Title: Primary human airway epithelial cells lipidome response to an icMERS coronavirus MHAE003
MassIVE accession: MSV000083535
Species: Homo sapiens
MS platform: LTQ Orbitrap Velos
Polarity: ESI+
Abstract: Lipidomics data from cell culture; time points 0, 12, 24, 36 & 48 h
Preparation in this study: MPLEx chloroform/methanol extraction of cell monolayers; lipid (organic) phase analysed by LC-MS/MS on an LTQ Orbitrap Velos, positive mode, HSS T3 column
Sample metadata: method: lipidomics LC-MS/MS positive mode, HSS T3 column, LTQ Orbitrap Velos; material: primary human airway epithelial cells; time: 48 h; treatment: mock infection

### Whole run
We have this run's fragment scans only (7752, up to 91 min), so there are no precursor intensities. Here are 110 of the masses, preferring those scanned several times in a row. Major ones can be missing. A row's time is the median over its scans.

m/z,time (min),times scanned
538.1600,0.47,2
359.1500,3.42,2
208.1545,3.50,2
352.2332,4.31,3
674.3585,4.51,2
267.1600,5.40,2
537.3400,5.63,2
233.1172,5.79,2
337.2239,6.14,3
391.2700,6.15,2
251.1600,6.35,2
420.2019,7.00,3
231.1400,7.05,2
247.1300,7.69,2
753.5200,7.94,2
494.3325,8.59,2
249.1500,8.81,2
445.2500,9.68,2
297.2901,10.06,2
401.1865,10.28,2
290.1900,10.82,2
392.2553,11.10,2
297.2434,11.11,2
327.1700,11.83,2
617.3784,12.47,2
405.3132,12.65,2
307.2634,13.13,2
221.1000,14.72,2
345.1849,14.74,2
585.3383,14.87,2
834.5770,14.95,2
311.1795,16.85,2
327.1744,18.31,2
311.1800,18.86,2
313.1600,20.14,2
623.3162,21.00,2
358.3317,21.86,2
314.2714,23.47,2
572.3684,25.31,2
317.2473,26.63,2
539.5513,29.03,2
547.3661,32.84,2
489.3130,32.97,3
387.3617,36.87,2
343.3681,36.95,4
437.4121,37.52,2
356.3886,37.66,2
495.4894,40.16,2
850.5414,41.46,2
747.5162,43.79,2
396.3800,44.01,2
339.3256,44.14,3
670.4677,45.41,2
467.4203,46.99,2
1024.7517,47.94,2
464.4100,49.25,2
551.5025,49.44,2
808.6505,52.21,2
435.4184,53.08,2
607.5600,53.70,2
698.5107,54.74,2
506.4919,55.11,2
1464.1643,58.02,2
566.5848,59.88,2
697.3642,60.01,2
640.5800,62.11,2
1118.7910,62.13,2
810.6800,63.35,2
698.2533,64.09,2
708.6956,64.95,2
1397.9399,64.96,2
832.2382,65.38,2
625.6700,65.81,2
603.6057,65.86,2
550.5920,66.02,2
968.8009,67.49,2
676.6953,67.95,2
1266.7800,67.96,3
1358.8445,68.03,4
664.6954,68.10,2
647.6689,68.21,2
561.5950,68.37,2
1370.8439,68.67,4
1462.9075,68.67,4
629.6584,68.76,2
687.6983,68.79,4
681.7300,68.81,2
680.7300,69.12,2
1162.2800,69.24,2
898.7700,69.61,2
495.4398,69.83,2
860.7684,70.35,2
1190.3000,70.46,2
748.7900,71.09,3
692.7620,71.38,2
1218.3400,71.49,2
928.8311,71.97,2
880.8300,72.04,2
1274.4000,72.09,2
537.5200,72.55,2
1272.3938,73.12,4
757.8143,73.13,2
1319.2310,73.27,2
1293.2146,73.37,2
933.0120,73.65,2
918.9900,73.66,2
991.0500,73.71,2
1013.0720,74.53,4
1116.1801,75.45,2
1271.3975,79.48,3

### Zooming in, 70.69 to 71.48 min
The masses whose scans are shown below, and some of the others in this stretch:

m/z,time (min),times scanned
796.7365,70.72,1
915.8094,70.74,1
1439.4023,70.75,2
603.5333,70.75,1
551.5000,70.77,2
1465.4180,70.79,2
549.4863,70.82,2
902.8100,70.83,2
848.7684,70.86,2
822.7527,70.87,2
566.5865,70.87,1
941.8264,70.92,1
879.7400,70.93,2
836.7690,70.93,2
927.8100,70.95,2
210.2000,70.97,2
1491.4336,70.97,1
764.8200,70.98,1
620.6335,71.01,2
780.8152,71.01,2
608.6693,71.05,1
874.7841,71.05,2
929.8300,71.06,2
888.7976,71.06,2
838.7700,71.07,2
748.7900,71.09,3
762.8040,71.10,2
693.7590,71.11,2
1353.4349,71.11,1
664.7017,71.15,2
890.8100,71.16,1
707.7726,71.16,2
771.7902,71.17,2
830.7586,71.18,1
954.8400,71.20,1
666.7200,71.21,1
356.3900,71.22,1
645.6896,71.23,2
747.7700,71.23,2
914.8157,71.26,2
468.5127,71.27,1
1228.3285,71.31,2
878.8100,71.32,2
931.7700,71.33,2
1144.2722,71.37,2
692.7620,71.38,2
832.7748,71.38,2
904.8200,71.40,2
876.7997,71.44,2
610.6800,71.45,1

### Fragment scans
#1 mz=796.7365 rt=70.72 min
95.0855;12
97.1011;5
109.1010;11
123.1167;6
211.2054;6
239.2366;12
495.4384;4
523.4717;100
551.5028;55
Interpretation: Lipid: TG 46:0 (C49H94O6, [M+NH4]+).
Peaks: 95.0855 C7H11+; 97.1011 C7H13+; 109.1010 C8H13+; 123.1167 C9H15+; 211.2054 C14H27O+; 239.2366 C16H31O+; 495.4384 C31H59O4+; 523.4717 C33H63O4+; 551.5028 C35H67O4+

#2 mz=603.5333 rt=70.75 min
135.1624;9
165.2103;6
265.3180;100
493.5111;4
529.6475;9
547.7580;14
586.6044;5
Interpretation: Ion formula probably C39H71O4+.

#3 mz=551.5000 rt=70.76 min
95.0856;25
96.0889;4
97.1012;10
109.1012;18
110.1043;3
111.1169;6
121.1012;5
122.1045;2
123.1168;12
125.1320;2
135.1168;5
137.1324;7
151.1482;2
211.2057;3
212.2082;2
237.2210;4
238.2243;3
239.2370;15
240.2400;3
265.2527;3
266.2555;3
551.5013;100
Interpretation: Ion formula C35H67O4+; adduct and structure open. Estimated probability 1.00.
Peaks: 95.0856 C7H11+; 97.1012 C7H13+; 109.1012 C8H13+; 111.1169 C8H15+; 121.1012 C9H13+; 123.1168 C9H15+; 125.1320 C9H17+; 135.1168 C10H15+; 137.1324 C10H17+; 151.1482 C11H19+; 211.2057 C14H27O+; 237.2210 C16H29O+; 239.2370 C16H31O+; 265.2527 C18H33O+; 551.5013 C35H67O4+ precursor

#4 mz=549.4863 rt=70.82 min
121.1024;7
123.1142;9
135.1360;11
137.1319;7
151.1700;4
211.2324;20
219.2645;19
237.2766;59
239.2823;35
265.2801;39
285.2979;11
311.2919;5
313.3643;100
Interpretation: Ion formula C35H65O4+; adduct and structure open. A better scan would help confirm this. Much of the strong signal is not assigned to this ion.

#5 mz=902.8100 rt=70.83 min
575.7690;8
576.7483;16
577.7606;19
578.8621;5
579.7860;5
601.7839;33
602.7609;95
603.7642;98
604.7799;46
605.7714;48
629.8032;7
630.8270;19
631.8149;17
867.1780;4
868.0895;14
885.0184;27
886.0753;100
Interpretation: Ion formula probably C57H108NO6+. A better scan would help confirm this.

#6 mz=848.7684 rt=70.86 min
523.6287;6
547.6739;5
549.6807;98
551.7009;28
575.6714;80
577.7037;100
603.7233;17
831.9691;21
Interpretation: Ion formula probably C53H102NO6+.

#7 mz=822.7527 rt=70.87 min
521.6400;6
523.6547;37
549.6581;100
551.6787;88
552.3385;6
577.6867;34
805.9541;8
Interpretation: Ion formula C51H100NO6+; adduct and structure open. A better scan would help confirm this.

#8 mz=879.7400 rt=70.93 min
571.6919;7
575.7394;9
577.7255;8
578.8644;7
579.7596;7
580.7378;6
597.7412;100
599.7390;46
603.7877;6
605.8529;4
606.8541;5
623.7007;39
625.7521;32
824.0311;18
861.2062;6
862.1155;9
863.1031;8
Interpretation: Ion formula probably C57H99O6+. A better scan would help confirm this.

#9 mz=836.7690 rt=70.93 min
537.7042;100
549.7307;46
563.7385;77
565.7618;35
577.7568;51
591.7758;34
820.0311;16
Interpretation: Ion formula C52H102NO6+; adduct and structure open. A better scan would help confirm this.

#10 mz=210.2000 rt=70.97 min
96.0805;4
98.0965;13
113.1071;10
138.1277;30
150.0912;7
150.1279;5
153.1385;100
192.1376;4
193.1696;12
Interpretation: Formula: undetermined. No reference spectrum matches.

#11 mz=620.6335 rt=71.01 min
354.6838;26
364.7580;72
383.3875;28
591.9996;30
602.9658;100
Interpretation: Ion formula probably C41H82NO2+. A better scan would help confirm this.

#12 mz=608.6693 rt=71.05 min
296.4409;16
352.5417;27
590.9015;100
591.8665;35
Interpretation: Reads as inorganic or metal-containing ion. A better scan would help confirm this. Estimated probability 0.78.

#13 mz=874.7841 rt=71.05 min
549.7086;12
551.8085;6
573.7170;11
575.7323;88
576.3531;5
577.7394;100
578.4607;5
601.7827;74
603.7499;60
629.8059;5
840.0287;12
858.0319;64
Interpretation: Ion formula probably C55H104NO6+.

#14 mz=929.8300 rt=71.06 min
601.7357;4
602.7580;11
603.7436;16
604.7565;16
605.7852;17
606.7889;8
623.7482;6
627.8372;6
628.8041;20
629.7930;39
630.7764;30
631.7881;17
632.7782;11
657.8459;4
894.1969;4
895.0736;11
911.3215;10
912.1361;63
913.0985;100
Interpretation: Ion formula probably C59H110NO6+. The selected precursor is its M+1 isotope peak.

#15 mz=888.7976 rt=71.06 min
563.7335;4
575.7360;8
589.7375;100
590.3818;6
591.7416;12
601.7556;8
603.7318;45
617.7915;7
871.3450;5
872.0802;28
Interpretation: Ion formula C56H106NO6+; adduct and structure open. A better scan would help confirm this.

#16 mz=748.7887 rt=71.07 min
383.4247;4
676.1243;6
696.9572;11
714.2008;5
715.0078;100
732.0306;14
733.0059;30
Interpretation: Ion formula probably C50H102NO2+. A better scan would help confirm this. Much of the strong signal is not assigned to this ion.

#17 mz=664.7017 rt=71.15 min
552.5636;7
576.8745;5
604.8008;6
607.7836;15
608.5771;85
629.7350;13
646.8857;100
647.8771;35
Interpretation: Reads as inorganic or metal-containing ion. Estimated probability 0.80.

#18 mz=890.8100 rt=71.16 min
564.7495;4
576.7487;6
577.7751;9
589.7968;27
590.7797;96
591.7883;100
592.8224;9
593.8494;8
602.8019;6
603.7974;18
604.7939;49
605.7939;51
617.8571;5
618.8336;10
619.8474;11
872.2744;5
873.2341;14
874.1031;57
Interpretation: Ion formula probably C56H106NO6+. The selected precursor is its M+2 isotope peak.

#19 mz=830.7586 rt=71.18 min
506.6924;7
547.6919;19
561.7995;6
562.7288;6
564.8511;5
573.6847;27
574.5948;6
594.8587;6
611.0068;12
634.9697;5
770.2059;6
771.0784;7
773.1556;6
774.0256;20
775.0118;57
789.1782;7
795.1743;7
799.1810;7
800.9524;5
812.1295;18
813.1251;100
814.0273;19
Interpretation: Ion formula probably C53H100NO5+. A better scan would help confirm this.

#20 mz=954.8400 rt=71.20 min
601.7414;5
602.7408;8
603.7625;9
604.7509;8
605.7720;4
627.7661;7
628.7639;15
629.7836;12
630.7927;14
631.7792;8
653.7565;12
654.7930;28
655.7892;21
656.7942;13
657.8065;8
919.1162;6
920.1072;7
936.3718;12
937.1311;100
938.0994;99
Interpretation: Ion formula probably C61H110NO6+. The selected precursor is its M+2 isotope peak.

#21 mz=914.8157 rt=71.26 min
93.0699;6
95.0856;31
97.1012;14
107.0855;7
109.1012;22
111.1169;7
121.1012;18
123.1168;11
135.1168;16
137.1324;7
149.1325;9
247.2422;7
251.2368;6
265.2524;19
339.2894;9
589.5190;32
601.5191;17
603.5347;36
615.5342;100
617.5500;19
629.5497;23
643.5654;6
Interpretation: Level 3: TG 55:4 | C58H104O6 | [M+NH4]+.
Peaks: 93.0699 C7H9+; 95.0856 C7H11+; 97.1012 C7H13+; 107.0855 C8H11+; 109.1012 C8H13+; 111.1169 C8H15+; 121.1012 C9H13+; 123.1168 C9H15+; 135.1168 C10H15+; 137.1324 C10H17+; 149.1325 C11H17+; 247.2422 C18H31+; 251.2368 C17H31O+; 265.2524 C18H33O+; 339.2894 C21H39O3+; 589.5190 C38H69O4+; 601.5191 C39H69O4+; 603.5347 C39H71O4+; 615.5342 C40H71O4+; 617.5500 C40H73O4+; 629.5497 C41H73O4+; 643.5654 C42H75O4+

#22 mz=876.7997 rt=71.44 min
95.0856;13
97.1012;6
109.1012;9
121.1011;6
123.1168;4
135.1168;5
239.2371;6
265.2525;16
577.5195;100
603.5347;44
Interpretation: Lipid: TG 52:2 (C55H102O6, [M+NH4]+).
Peaks: 95.0856 C7H11+; 97.1012 C7H13+; 109.1012 C8H13+; 121.1011 C9H13+; 123.1168 C9H15+; 135.1168 C10H15+; 239.2371 C16H31O+; 265.2525 C18H33O+; 577.5195 C37H69O4+; 603.5347 C39H71O4+

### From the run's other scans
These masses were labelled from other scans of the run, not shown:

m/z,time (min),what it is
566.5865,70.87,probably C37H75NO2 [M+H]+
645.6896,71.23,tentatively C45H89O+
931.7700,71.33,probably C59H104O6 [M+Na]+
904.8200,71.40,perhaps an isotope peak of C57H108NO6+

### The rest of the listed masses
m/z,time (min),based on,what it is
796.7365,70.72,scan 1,"TG 46:0, C49H94O6 [M+NH4]+"
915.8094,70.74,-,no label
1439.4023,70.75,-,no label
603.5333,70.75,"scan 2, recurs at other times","tentatively C39H71O4+ (perhaps background, or a peak's tail)"
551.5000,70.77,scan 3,C35H67O4+
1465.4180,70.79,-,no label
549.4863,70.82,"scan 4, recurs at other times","probably C35H65O4+ (the spectrum may be mixed) (perhaps background, or a peak's tail)"
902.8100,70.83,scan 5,tentatively C57H108NO6+
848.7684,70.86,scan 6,tentatively C53H102NO6+
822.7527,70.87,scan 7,probably C51H100NO6+
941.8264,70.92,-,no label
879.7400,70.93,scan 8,tentatively C57H99O6+
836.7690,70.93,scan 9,probably C52H102NO6+
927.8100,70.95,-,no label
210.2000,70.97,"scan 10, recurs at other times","no label (perhaps background, or a peak's tail)"
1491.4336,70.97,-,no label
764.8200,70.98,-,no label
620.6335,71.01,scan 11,tentatively C41H82NO2+
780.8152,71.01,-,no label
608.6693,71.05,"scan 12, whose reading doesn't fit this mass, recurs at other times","no label (perhaps background, or a peak's tail)"
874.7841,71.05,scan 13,tentatively C55H104NO6+
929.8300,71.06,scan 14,perhaps an isotope peak of C59H110NO6+
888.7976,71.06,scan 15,probably C56H106NO6+
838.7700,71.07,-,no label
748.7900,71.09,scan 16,tentatively C50H102NO2+ (the spectrum may be mixed)
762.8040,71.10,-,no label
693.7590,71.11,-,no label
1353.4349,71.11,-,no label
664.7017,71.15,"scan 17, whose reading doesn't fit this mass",no label
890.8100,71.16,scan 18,perhaps an isotope peak of C56H106NO6+
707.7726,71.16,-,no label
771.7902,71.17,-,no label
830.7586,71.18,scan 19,tentatively C53H100NO5+
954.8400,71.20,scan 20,perhaps an isotope peak of C61H110NO6+
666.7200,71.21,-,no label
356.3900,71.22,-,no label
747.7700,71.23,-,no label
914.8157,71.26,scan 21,"TG 55:4, C58H104O6 [M+NH4]+"
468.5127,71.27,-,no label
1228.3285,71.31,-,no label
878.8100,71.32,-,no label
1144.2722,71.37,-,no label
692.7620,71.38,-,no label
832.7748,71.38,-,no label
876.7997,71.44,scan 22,"TG 52:2, C55H102O6 [M+NH4]+"
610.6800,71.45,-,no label